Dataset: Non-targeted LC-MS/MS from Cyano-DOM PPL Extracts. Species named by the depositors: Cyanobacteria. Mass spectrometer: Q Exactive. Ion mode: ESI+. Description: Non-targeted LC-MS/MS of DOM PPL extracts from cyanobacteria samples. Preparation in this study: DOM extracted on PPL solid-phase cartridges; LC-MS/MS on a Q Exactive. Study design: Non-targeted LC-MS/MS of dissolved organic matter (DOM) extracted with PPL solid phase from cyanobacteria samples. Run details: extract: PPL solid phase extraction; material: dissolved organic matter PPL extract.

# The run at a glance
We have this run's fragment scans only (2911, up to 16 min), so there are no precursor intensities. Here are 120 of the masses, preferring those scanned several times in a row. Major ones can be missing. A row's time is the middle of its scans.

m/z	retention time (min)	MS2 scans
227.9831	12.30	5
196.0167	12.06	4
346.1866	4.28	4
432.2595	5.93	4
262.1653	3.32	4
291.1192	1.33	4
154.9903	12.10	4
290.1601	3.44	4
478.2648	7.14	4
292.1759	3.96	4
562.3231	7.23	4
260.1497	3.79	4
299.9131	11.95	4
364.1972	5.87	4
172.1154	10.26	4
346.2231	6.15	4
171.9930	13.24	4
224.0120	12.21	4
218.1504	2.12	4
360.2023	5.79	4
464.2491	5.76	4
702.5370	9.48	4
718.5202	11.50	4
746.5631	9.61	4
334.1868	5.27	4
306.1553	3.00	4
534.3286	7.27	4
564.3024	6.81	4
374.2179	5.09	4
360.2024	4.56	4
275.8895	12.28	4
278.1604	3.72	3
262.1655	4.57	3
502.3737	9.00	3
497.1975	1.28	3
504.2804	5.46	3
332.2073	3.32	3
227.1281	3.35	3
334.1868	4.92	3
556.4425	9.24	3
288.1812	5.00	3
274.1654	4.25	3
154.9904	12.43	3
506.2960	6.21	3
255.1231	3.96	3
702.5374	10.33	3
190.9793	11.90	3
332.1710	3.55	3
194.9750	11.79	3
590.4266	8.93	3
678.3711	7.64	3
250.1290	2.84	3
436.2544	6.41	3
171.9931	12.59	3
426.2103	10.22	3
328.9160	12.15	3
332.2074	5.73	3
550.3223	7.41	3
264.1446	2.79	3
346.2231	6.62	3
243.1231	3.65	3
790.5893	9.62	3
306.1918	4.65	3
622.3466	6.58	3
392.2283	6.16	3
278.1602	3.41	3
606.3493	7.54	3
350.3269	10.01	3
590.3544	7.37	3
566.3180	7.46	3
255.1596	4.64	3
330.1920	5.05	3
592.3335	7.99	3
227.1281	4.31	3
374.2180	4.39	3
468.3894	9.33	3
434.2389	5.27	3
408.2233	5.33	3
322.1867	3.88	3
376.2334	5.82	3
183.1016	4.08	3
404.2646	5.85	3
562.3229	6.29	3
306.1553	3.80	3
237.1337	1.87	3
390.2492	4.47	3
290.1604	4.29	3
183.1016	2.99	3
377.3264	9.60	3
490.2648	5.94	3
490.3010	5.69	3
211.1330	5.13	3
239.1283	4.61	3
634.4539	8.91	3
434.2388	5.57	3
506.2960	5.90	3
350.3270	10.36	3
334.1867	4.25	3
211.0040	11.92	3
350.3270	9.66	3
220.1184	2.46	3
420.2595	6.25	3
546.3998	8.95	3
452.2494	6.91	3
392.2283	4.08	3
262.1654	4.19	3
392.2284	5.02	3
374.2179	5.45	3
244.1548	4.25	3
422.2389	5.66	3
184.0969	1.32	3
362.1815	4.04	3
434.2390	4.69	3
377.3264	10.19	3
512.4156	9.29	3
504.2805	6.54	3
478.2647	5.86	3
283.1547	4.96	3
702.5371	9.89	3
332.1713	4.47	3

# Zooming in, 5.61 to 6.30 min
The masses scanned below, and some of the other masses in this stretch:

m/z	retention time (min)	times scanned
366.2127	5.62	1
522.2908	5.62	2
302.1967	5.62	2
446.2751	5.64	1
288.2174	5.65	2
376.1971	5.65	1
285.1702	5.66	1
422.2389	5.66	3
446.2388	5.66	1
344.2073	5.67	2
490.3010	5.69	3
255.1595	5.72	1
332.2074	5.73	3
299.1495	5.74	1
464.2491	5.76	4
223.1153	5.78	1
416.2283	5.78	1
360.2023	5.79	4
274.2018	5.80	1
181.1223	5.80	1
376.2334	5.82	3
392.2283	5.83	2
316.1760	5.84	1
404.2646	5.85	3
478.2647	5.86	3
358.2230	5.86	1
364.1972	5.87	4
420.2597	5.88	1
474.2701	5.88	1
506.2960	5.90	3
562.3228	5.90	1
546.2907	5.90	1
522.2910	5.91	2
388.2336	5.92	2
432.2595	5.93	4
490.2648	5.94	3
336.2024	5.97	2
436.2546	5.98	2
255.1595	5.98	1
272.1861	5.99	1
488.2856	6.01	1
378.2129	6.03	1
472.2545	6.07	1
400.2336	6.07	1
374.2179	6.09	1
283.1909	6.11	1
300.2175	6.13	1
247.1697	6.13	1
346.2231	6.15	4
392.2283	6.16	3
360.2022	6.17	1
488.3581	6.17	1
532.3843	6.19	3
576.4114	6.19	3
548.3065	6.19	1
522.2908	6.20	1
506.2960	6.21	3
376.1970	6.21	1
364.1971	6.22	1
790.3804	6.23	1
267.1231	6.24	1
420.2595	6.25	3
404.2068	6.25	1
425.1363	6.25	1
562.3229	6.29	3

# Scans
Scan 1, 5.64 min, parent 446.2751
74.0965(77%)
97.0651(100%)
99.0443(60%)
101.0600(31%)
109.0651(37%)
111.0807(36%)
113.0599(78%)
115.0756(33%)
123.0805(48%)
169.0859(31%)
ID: Ion formula C22H40NO8+; adduct and structure open.
Assigned peaks:
  169.0859 = C9H13O3+
  115.0756 = C6H11O2+
  113.0599 = C6H9O2+
  111.0807 = C7H11O+
  109.0651 = C7H9O+
  101.0600 = C5H9O2+
  99.0443 = C5H7O2+
  97.0651 = C6H9O+

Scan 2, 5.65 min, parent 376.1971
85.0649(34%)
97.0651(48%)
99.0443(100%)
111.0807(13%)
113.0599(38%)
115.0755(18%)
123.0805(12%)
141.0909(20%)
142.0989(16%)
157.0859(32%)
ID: Ion formula C17H30NO8+; adduct and structure open.
Assigned peaks:
  157.0859 = C8H13O3+
  141.0909 = C8H13O2+
  115.0755 = C6H11O2+
  113.0599 = C6H9O2+
  111.0807 = C7H11O+
  99.0443 = C5H7O2+
  97.0651 = C6H9O+
  85.0649 = C5H9O+

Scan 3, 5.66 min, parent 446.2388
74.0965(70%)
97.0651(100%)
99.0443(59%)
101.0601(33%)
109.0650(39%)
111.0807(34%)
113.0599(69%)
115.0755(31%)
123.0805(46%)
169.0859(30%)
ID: Ion formula C21H36NO9+; adduct and structure open.
Assigned peaks:
  169.0859 = C9H13O3+
  115.0755 = C6H11O2+
  113.0599 = C6H9O2+
  111.0807 = C7H11O+
  109.0650 = C7H9O+
  101.0601 = C5H9O2+
  99.0443 = C5H7O2+
  97.0651 = C6H9O+

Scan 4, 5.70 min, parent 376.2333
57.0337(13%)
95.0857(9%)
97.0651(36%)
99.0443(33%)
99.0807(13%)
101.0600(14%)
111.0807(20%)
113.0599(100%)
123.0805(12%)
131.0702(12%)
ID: Ion C18H34NO7+, likely [M+NH4]+ of C18H30O7; structure open.
Assigned peaks:
  131.0702 = C6H11O3+
  113.0599 = C6H9O2+
  111.0807 = C7H11O+
  101.0600 = C5H9O2+
  99.0807 = C6H11O+
  99.0443 = C5H7O2+
  97.0651 = C6H9O+
  95.0857 = C7H11+
  57.0337 = C3H5O+

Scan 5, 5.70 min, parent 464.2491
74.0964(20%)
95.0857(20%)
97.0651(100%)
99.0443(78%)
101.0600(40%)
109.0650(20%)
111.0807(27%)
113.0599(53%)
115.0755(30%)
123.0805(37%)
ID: Ion formula C21H38NO10+; adduct and structure open. Another ion of the same compound would help confirm this.
Assigned peaks:
  115.0755 = C6H11O2+
  113.0599 = C6H9O2+
  111.0807 = C7H11O+
  109.0650 = C7H9O+
  101.0600 = C5H9O2+
  99.0443 = C5H7O2+
  97.0651 = C6H9O+
  95.0857 = C7H11+
  74.0964 = C4H12N+

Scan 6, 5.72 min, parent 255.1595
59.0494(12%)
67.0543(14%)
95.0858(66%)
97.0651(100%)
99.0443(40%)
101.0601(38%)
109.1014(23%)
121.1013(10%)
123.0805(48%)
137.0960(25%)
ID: Ion formula C14H23O4+; adduct and structure open.
Assigned peaks:
  137.0960 = C9H13O+ (C5H10O3 lost)
  121.1013 = C9H13+ (C5H10O4 lost)
  109.1014 = C8H13+ (C6H10O4 lost)
  101.0601 = C5H9O2+ (C9H14O2 lost)
  99.0443 = C5H7O2+ (C9H16O2 lost)
  97.0651 = C6H9O+ (C8H14O3 lost)
  95.0858 = C7H11+ (C7H12O4 lost)
  67.0543 = C5H7+ (C9H16O4 lost)
  59.0494 = C3H7O+ (C11H16O3 lost)

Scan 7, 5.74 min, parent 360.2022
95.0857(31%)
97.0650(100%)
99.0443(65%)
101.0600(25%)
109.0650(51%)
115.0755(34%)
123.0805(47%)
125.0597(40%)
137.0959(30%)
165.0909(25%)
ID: Ion formula C17H30NO7+; adduct and structure open.
Assigned peaks:
  165.0909 = C10H13O2+ (C7H17NO5 lost)
  137.0959 = C9H13O+
  125.0597 = C7H9O2+
  115.0755 = C6H11O2+
  109.0650 = C7H9O+
  101.0600 = C5H9O2+
  99.0443 = C5H7O2+
  97.0650 = C6H9O+
  95.0857 = C7H11+

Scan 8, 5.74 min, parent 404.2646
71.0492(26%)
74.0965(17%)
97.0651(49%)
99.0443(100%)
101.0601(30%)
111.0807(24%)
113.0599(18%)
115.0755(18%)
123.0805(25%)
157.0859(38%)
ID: Ion C20H38NO7+, likely [M+NH4]+ of C20H34O7; structure open.
Assigned peaks:
  157.0859 = C8H13O3+
  115.0755 = C6H11O2+
  113.0599 = C6H9O2+
  111.0807 = C7H11O+
  101.0601 = C5H9O2+
  99.0443 = C5H7O2+
  97.0651 = C6H9O+
  71.0492 = C4H7O+

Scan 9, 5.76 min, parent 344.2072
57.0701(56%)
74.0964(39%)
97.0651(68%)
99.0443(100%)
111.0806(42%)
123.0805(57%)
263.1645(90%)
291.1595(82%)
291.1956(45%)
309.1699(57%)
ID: Ion formula C17H30NO6+; adduct and structure open.
Assigned peaks:
  309.1699 = C17H25O5+ (H2O + NH3 lost)
  291.1595 = C17H23O4+ (2 H2O + NH3 lost)
  263.1645 = C16H23O3+
  111.0806 = C7H11O+
  99.0443 = C5H7O2+
  97.0651 = C6H9O+
  57.0701 = C4H9+

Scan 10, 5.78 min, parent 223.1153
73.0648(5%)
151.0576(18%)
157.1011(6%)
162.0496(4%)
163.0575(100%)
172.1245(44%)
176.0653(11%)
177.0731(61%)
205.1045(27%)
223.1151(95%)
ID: Ion C13H19OS+, likely [M+H]+ of C13H18OS; structure open. Class: Thiophenols.
Assigned peaks:
  223.1151 = precursor
  205.1045 = C13H17S+ (H2O lost)
  177.0731 = C11H13S+ (C2H6O lost)
  176.0653 = C11H12S+•
  172.1245 = C13H16+•
  163.0575 = C10H11S+ (C3H8O lost)
  157.1011 = C12H13+
  151.0576 = C9H11S+ (C4H8O lost)
  73.0648 = C4H9O+ (C9H10S lost)

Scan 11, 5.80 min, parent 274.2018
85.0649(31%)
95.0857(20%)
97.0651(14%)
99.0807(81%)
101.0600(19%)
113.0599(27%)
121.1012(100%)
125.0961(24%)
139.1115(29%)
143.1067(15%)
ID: Ion formula C14H28NO4+; adduct and structure open.
Assigned peaks:
  143.1067 = C8H15O2+ (C6H13NO2 lost)
  139.1115 = C9H15O+ (C5H13NO3 lost)
  125.0961 = C8H13O+ (C6H15NO3 lost)
  121.1012 = C9H13+
  113.0599 = C6H9O2+ (C8H19NO2 lost)
  101.0600 = C5H9O2+ (C9H19NO2 lost)
  99.0807 = C6H11O+ (C8H17NO3 lost)
  97.0651 = C6H9O+ (C8H19NO3 lost)
  95.0857 = C7H11+ (C7H17NO4 lost)
  85.0649 = C5H9O+ (C9H19NO3 lost)

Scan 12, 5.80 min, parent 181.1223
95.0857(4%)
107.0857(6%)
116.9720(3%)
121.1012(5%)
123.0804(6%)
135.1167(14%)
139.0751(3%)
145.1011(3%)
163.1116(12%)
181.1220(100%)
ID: Neutral formula C11H16O2 ([M+H]+); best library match Dihydroactinidiolide, SMILES CC1(C)CCCC2(C)OC(=O)C=C12. Compound class: Benzofurans.
Assigned peaks:
  181.1220 = precursor
  163.1116 = C11H15O+ (H2O lost)
  145.1011 = C11H13+ (2 H2O lost)
  139.0751 = C8H11O2+ (C3H6 lost)
  135.1167 = C10H15+ (CH2O2 lost)
  121.1012 = C9H13+ (C2H4O2 lost)
  107.0857 = C8H11+ (C3H6O2 lost)
  95.0857 = C7H11+ (C4H6O2 lost)

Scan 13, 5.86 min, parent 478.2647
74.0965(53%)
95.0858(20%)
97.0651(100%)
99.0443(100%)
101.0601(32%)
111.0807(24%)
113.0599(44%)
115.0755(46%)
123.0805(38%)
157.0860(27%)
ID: Small ions: 95.0858 C7H11+, 74.0965 C4H12N+. Formula candidates: C22H40NO10+, score 0.44. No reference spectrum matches.

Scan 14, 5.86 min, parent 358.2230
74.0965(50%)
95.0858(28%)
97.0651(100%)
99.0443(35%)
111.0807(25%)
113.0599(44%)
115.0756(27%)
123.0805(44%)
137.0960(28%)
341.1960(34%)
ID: Ion formula probably C18H32NO6+.
Assigned peaks:
  341.1960 = C18H29O6+ (NH3 lost)
  137.0960 = C9H13O+
  115.0756 = C6H11O2+
  113.0599 = C6H9O2+
  111.0807 = C7H11O+
  99.0443 = C5H7O2+
  97.0651 = C6H9O+
  95.0858 = C7H11+

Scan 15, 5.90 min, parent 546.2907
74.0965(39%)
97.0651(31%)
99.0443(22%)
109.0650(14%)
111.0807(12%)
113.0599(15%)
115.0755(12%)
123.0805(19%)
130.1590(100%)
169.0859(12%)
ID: Ion formula probably C24H45NNaO11+. Another ion of the same compound would help confirm this.
Assigned peaks:
  169.0859 = C9H13O3+
  130.1590 = C8H20N+
  115.0755 = C6H11O2+
  113.0599 = C6H9O2+
  111.0807 = C7H11O+
  109.0650 = C7H9O+
  99.0443 = C5H7O2+
  97.0651 = C6H9O+
  74.0965 = C4H12N+

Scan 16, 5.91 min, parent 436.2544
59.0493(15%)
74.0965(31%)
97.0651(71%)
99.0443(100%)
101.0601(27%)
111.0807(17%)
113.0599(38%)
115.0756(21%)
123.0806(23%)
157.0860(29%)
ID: Ion formula C20H38NO9+; adduct and structure open.
Assigned peaks:
  157.0860 = C8H13O3+
  115.0756 = C6H11O2+
  113.0599 = C6H9O2+
  111.0807 = C7H11O+
  101.0601 = C5H9O2+
  99.0443 = C5H7O2+
  97.0651 = C6H9O+
  59.0493 = C3H7O+

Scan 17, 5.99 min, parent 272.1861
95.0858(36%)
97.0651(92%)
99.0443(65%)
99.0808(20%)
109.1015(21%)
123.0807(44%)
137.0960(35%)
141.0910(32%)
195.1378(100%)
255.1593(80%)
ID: Ion formula C14H26NO4+; adduct and structure open.
Assigned peaks:
  255.1593 = C14H23O4+ (NH3 lost)
  195.1378 = C12H19O2+ (C2H7NO2 lost)
  141.0910 = C8H13O2+ (C6H13NO2 lost)
  137.0960 = C9H13O+ (C5H13NO3 lost)
  109.1015 = C8H13+ (C6H13NO4 lost)
  99.0808 = C6H11O+ (C8H15NO3 lost)
  99.0443 = C5H7O2+ (C9H19NO2 lost)
  97.0651 = C6H9O+ (C8H17NO3 lost)
  95.0858 = C7H11+ (C7H15NO4 lost)

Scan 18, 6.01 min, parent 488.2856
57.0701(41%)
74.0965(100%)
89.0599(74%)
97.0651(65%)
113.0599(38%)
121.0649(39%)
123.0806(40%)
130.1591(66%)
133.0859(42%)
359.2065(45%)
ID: Ion formula probably C24H42NO9+.
Assigned peaks:
  359.2065 = C18H31O7+ (C6H11NO2 lost)
  133.0859 = C6H13O3+
  130.1591 = C8H20N+
  121.0649 = C8H9O+
  113.0599 = C6H9O2+
  97.0651 = C6H9O+
  89.0599 = C4H9O2+
  74.0965 = C4H12N+
  57.0701 = C4H9+

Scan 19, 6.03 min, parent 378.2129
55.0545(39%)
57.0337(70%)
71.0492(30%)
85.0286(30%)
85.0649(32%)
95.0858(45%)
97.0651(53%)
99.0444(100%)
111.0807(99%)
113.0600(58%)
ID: Ion formula C17H32NO8+; adduct and structure open.
Assigned peaks:
  113.0600 = C6H9O2+
  111.0807 = C7H11O+
  99.0444 = C5H7O2+
  97.0651 = C6H9O+
  95.0858 = C7H11+
  85.0649 = C5H9O+
  85.0286 = C4H5O2+
  71.0492 = C4H7O+
  57.0337 = C3H5O+
  55.0545 = C4H7+
Candidates for C17H28O8 [M+NH4]+, with the chance of each:
  C(OCC(COCC1CO1)(COCC1CO1)COCC1CO1)C1CO1, p=0.23
  none of these, p=0.77

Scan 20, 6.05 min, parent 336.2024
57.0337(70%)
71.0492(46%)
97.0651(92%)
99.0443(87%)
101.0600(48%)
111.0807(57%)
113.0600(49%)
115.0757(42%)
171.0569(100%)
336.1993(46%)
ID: Ion C15H30NO7+, likely [M+NH4]+ of C15H26O7; structure open.
Assigned peaks:
  336.1993 = precursor
  115.0757 = C6H11O2+
  113.0600 = C6H9O2+
  111.0807 = C7H11O+
  101.0600 = C5H9O2+
  99.0443 = C5H7O2+
  97.0651 = C6H9O+
  71.0492 = C4H7O+
  57.0337 = C3H5O+

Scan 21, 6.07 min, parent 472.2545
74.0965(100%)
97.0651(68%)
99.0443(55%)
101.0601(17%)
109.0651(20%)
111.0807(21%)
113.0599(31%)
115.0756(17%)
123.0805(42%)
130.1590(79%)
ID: Ion formula probably C23H38NO9+.
Assigned peaks:
  130.1590 = C8H20N+
  115.0756 = C6H11O2+
  113.0599 = C6H9O2+
  111.0807 = C7H11O+
  109.0651 = C7H9O+
  101.0601 = C5H9O2+
  99.0443 = C5H7O2+
  97.0651 = C6H9O+
  74.0965 = C4H12N+

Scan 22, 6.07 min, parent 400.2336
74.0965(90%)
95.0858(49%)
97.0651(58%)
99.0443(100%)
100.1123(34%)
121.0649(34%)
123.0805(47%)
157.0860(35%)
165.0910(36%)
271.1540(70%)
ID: Ion formula C20H34NO7+; adduct and structure open.
Assigned peaks:
  271.1540 = C14H23O5+ (C6H11NO2 lost)
  165.0910 = C10H13O2+
  157.0860 = C8H13O3+
  121.0649 = C8H9O+
  99.0443 = C5H7O2+
  97.0651 = C6H9O+
  95.0858 = C7H11+

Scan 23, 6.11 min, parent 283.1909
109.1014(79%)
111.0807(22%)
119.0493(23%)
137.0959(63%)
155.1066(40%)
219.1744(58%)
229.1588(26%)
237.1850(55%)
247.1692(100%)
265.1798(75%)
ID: Ion formula C16H27O4+; adduct and structure open.
Assigned peaks:
  265.1798 = C16H25O3+ (H2O lost)
  247.1692 = C16H23O2+ (2 H2O lost)
  237.1850 = C15H25O2+ (CH2O2 lost)
  229.1588 = C16H21O+ (3 H2O lost)
  219.1744 = C15H23O+ (CH2O2 + H2O lost)
  155.1066 = C9H15O2+ (C7H12O2 lost)
  137.0959 = C9H13O+ (C7H14O3 lost)
  119.0493 = C8H7O+
  111.0807 = C7H11O+ (C9H16O3 lost)
  109.1014 = C8H13+ (C8H14O4 lost)

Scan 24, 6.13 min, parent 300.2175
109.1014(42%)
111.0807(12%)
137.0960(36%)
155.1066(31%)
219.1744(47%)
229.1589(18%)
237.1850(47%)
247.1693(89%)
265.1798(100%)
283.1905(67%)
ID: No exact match. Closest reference: Isolactarorufin, CC1(C)CC2C(C1)C(C)(O)C13CC1(COC3=O)C2O ([M+NH4]+ 284.1856), shifted by +16.0313 (+CH4). 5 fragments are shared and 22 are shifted. Ion C16H30NO4+, neutral C16H26O4. The scaffold is a hypothesis.
Assigned peaks:
  283.1905 = C16H27O4+ (NH3 lost)
  265.1798 = C16H25O3+ (H2O + NH3 lost)
  247.1693 = C16H23O2+ (2 H2O + NH3 lost)
  237.1850 = C15H25O2+ (CH5NO2 lost)
  229.1589 = C16H21O+
  219.1744 = C15H23O+
  137.0960 = C9H13O+ (C7H17NO3 lost)
  111.0807 = C7H11O+ (C9H19NO3 lost)
  109.1014 = C8H13+ (C8H17NO4 lost)

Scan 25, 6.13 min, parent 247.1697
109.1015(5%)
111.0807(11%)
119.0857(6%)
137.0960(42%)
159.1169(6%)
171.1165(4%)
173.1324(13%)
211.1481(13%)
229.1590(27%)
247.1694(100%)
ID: Appears at about the same time as scan 24, and the two masses fit one molecule, C16H26O4, as [M+NH4]+ there and [M+H-2H2O]+ here. The ion is then C16H23O2+.
Assigned peaks:
  247.1694 = precursor
  229.1590 = C16H21O+ (H2O lost)
  211.1481 = C16H19+ (2 H2O lost)
  173.1324 = C13H17+ (C3H6O2 lost)
  171.1165 = C13H15+ (C3H8O2 lost)
  159.1169 = C12H15+ (C4H8O2 lost)
  137.0960 = C9H13O+ (C7H10O lost)
  119.0857 = C9H11+ (C7H12O2 lost)
  111.0807 = C7H11O+ (C9H12O lost)
  109.1015 = C8H13+ (C8H10O2 lost)

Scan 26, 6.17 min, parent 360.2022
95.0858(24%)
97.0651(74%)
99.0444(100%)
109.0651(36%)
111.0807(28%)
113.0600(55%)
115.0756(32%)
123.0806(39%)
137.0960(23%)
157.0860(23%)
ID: Ion C17H30NO7+, likely [M+NH4]+ of C17H26O7; structure open.
Assigned peaks:
  157.0860 = C8H13O3+
  137.0960 = C9H13O+
  115.0756 = C6H11O2+
  113.0600 = C6H9O2+
  111.0807 = C7H11O+
  109.0651 = C7H9O+
  99.0444 = C5H7O2+
  97.0651 = C6H9O+
  95.0858 = C7H11+

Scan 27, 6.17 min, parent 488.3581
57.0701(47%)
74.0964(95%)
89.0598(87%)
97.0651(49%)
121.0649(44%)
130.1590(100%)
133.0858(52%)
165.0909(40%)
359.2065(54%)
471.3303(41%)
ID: Ion formula probably C26H50NO7+.
Assigned peaks:
  471.3303 = C26H47O7+ (NH3 lost)
  359.2065 = C18H31O7+ (C8H19N lost)
  165.0909 = C10H13O2+
  121.0649 = C8H9O+
  97.0651 = C6H9O+
  57.0701 = C4H9+

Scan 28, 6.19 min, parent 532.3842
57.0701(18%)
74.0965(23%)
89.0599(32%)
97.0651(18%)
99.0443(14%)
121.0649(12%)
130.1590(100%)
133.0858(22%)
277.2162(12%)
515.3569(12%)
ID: Ion formula probably C28H54NO8+.
Assigned peaks:
  515.3569 = C28H51O8+ (NH3 lost)
  277.2162 = C18H29O2+
  121.0649 = C8H9O+
  99.0443 = C5H7O2+
  97.0651 = C6H9O+
  57.0701 = C4H9+

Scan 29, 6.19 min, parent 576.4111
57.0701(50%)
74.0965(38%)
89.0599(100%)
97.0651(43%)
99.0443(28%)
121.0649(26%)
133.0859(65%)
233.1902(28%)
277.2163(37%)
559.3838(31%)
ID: Ion formula C30H58NO9+; adduct and structure open.
Assigned peaks:
  559.3838 = C30H55O9+ (NH3 lost)
  277.2163 = C18H29O2+
  233.1902 = C16H25O+
  133.0859 = C6H13O3+
  121.0649 = C8H9O+
  99.0443 = C5H7O2+
  97.0651 = C6H9O+
  89.0599 = C4H9O2+
  57.0701 = C4H9+

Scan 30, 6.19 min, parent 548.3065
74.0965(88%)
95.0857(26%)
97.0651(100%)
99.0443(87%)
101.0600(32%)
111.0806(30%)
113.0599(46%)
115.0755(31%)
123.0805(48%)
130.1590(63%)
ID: Ion formula probably C26H46NO11+.
Assigned peaks:
  115.0755 = C6H11O2+
  113.0599 = C6H9O2+
  111.0806 = C7H11O+
  101.0600 = C5H9O2+
  99.0443 = C5H7O2+
  97.0651 = C6H9O+
  95.0857 = C7H11+

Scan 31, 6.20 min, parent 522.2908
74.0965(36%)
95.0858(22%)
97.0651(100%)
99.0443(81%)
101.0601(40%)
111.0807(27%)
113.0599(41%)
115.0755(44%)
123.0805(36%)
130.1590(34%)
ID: Small ions: 130.1590 C8H20N+, 95.0858 C7H11+, 74.0965 C4H12N+. Formula candidates: C24H44NO11+, score 0.39. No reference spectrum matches.

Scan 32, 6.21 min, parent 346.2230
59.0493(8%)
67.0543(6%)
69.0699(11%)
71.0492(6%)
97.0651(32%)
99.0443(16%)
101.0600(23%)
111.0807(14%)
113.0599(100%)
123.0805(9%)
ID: Ion C17H32NO6+, likely [M+NH4]+ of C17H28O6; structure open.
Assigned peaks:
  113.0599 = C6H9O2+
  111.0807 = C7H11O+
  101.0600 = C5H9O2+
  99.0443 = C5H7O2+
  97.0651 = C6H9O+
  71.0492 = C4H7O+
  69.0699 = C5H9+
  67.0543 = C5H7+
  59.0493 = C3H7O+
Candidates for C17H28O6 [M+NH4]+, with the chance of each:
  C=CCOCC(COCC=C)(COCC1CO1)COCC1CO1, p=0.11
  none of these, p=0.89

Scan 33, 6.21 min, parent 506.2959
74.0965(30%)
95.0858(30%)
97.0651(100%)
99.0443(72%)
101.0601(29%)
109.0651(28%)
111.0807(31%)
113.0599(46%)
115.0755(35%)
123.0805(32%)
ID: Small ions: 95.0858 C7H11+, 74.0965 C4H12N+. Formula candidates: C24H44NO10+, score 0.42. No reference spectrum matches.

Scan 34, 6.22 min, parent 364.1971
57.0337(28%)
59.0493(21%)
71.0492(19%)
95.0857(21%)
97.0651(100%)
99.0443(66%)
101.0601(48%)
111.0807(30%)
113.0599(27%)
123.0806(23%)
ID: Ion C16H30NO8+, likely [M+NH4]+ of C16H26O8; structure open.
Assigned peaks:
  113.0599 = C6H9O2+
  111.0807 = C7H11O+
  101.0601 = C5H9O2+
  99.0443 = C5H7O2+
  97.0651 = C6H9O+
  95.0857 = C7H11+
  71.0492 = C4H7O+
  59.0493 = C3H7O+
  57.0337 = C3H5O+

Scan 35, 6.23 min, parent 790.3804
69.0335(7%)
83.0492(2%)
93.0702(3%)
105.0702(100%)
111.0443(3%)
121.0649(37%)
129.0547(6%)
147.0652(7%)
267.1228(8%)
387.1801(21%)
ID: Ion C44H56NO12+, likely [2M+NH4]+ of C22H26O6; structure open. Another ion of the same compound would help confirm this.
Assigned peaks:
  387.1801 = C22H27O6+
  267.1228 = C14H19O5+
  147.0652 = C6H11O4+
  129.0547 = C6H9O3+
  121.0649 = C8H9O+
  105.0702 = C8H9+
  69.0335 = C4H5O+

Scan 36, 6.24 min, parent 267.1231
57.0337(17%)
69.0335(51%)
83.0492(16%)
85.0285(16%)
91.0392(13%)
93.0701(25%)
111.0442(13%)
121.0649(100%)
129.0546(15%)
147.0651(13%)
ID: Ion formula C14H19O5+; adduct and structure open.
Assigned peaks:
  147.0651 = C6H11O4+ (C8H8O lost)
  129.0546 = C6H9O3+ (C8H10O2 lost)
  121.0649 = C8H9O+ (C6H10O4 lost)
  111.0442 = C6H7O2+ (C8H12O3 lost)
  93.0701 = C7H9+ (C7H10O5 lost)
  91.0392 = C3H7O3+ (C11H12O2 lost)
  85.0285 = C4H5O2+ (C10H14O3 lost)
  83.0492 = C5H7O+ (C9H12O4 lost)
  69.0335 = C4H5O+ (C10H14O4 lost)
  57.0337 = C3H5O+
Candidates for C14H20O6 [M+H-H2O]+, with the chance of each:
  Cc1ccc(C2OC(CO)C(O)C(C(O)CO)O2)cc1, p=0.06
  Cc1ccc(C2OCC(O)C(C(O)C(O)CO)O2)cc1, p=0.06
  none of these, p=0.88

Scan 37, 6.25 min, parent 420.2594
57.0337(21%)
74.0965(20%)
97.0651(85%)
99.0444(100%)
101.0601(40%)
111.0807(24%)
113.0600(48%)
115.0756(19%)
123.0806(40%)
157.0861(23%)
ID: Ion C20H38NO8+, likely [M+NH4]+ of C20H34O8; structure open.
Assigned peaks:
  157.0861 = C8H13O3+
  115.0756 = C6H11O2+
  113.0600 = C6H9O2+
  111.0807 = C7H11O+
  101.0601 = C5H9O2+
  99.0444 = C5H7O2+
  97.0651 = C6H9O+
  57.0337 = C3H5O+

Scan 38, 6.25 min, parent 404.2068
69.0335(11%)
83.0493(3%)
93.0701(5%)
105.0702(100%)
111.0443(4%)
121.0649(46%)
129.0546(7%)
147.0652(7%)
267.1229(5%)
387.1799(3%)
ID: Comes out with scan 35, and together they fit one molecule, C22H26O6, as [2M+NH4]+ there and [M+NH4]+ here. The ion is then C22H30NO6+.
Assigned peaks:
  267.1229 = C14H19O5+ (C8H11NO lost)
  147.0652 = C6H11O4+
  129.0546 = C6H9O3+
  121.0649 = C8H9O+
  111.0443 = C6H7O2+
  105.0702 = C8H9+
  93.0701 = C7H9+
  69.0335 = C4H5O+
Candidates for C22H26O6 [M+NH4]+, with the chance of each:
  Cc1ccc(C2OC3COC(c4ccc(C)cc4)OC3C(C(O)CO)O2)cc1, p=0.47
  Cc1ccc(C2OCC(C(O)C(O)C3COC(c4ccc(C)cc4)O3)O2)cc1, p=0.09
  Cc1ccccc1C1OC2COC(c3ccccc3C)OC2C(C(O)CO)O1, p=0.04
  Cc1ccc(C2OCC(C3OC(c4ccc(C)cc4)OC3C(O)CO)O2)cc1, p=0.03
  none of these, p=0.37

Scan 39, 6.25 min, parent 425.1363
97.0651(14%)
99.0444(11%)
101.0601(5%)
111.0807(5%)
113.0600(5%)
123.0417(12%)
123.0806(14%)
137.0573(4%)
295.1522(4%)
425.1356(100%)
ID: Ion C22H26KO6+, likely [M+K]+ of C22H26O6; structure open. Another ion of the same compound would help confirm this.
Assigned peaks:
  425.1356 = precursor
  295.1522 = C16H23O5+ (C6H3KO lost)
  113.0600 = C6H9O2+
  111.0807 = C7H11O+
  101.0601 = C5H9O2+
  99.0444 = C5H7O2+
  97.0651 = C6H9O+

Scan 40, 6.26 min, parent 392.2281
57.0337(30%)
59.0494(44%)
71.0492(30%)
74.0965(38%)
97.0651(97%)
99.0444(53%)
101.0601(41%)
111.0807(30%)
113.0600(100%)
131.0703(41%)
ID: Ion formula probably C18H34NO8+.
Assigned peaks:
  131.0703 = C6H11O3+
  113.0600 = C6H9O2+
  111.0807 = C7H11O+
  101.0601 = C5H9O2+
  99.0444 = C5H7O2+
  97.0651 = C6H9O+
  74.0965 = C4H12N+
  71.0492 = C4H7O+
  59.0494 = C3H7O+
  57.0337 = C3H5O+

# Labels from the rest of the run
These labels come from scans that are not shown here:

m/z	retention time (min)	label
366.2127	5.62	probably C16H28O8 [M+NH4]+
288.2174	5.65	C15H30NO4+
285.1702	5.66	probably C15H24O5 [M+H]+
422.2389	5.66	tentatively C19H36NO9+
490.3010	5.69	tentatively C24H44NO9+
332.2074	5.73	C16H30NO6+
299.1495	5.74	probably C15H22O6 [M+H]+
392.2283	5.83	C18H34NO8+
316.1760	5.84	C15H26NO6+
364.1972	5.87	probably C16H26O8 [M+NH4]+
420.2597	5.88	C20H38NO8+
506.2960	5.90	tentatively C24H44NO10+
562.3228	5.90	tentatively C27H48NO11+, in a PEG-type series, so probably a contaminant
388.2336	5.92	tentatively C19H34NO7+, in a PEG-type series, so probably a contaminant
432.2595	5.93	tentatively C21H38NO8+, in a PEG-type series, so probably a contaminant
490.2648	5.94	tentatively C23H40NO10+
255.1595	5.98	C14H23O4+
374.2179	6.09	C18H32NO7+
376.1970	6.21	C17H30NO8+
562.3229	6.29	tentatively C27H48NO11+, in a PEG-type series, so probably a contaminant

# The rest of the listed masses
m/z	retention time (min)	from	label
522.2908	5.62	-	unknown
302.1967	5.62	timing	probably [M+NH4]+ of the molecule that gives 285.1702 (C15H24O5)
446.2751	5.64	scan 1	C22H40NO8+
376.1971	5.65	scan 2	C17H30NO8+
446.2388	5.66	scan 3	C21H36NO9+
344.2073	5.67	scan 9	C17H30NO6+, in a PEG-type series, so probably a contaminant
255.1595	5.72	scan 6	C14H23O4+
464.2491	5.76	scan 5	probably C21H38NO10+, in a PEG-type series, so probably a contaminant
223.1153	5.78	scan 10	probably C13H18OS [M+H]+
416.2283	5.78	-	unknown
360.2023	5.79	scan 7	C17H30NO7+
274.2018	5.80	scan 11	C14H28NO4+
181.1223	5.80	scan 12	putatively Dihydroactinidiolide, C11H16O2 [M+H]+
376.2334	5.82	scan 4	probably C18H30O7 [M+NH4]+
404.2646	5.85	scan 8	probably C20H34O7 [M+NH4]+
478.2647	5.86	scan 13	unknown
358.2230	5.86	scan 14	tentatively C18H32NO6+
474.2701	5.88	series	likely a PEG-type polymer or detergent, in a series 44.026 Da apart in neutral mass
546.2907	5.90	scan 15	tentatively C24H45NNaO11+
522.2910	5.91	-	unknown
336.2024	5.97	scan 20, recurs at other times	probably C15H26O7 [M+NH4]+ (perhaps background, or a peak's tail)
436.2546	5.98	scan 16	C20H38NO9+
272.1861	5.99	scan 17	C14H26NO4+
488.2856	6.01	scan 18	tentatively C24H42NO9+
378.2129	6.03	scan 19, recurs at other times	C17H32NO8+ (perhaps background, or a peak's tail)
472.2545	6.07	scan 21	tentatively C23H38NO9+
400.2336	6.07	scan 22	C20H34NO7+
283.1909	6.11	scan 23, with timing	probably [M+H]+ of the molecule that gives 300.2175 (C16H26O4)
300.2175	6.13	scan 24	probably C16H26O4 [M+NH4]+
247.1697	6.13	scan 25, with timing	probably [M+H-2H2O]+ of the molecule that gives 300.2175 (C16H26O4)
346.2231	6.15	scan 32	probably C17H28O6 [M+NH4]+
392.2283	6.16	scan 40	tentatively C18H34NO8+
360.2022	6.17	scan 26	probably C17H26O7 [M+NH4]+
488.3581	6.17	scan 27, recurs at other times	tentatively C26H50NO7+ (perhaps background, or a peak's tail)
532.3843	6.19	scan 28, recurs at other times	tentatively C28H54NO8+ (perhaps background, or a peak's tail)
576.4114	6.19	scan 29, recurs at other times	C30H58NO9+ (perhaps background, or a peak's tail)
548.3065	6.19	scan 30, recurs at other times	tentatively C26H46NO11+ (perhaps background, or a peak's tail)
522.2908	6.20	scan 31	unknown
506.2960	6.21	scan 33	unknown
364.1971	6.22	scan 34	probably C16H26O8 [M+NH4]+
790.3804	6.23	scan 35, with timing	probably [2M+NH4]+ of the molecule that gives 404.2068 (C22H26O6)
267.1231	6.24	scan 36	C14H19O5+
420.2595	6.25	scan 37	probably C20H34O8 [M+NH4]+
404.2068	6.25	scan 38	probably C22H26O6 [M+NH4]+
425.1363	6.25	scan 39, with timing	probably [M+K]+ of the molecule that gives 404.2068 (C22H26O6)

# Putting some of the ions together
- At 5.66 min, 2 masses probably come from one molecule, C15H24O5: 285.1702 [M+H]+ and 302.1967 [M+NH4]+.
- At 6.13 min, 3 masses probably come from one molecule, C16H26O4: 300.2175 [M+NH4]+, 283.1909 [M+H]+ and 247.1697 [M+H-2H2O]+.
- At 6.25 min, 3 masses probably come from one molecule, C22H26O6: 404.2068 [M+NH4]+, 425.1363 [M+K]+ and 790.3804 [2M+NH4]+.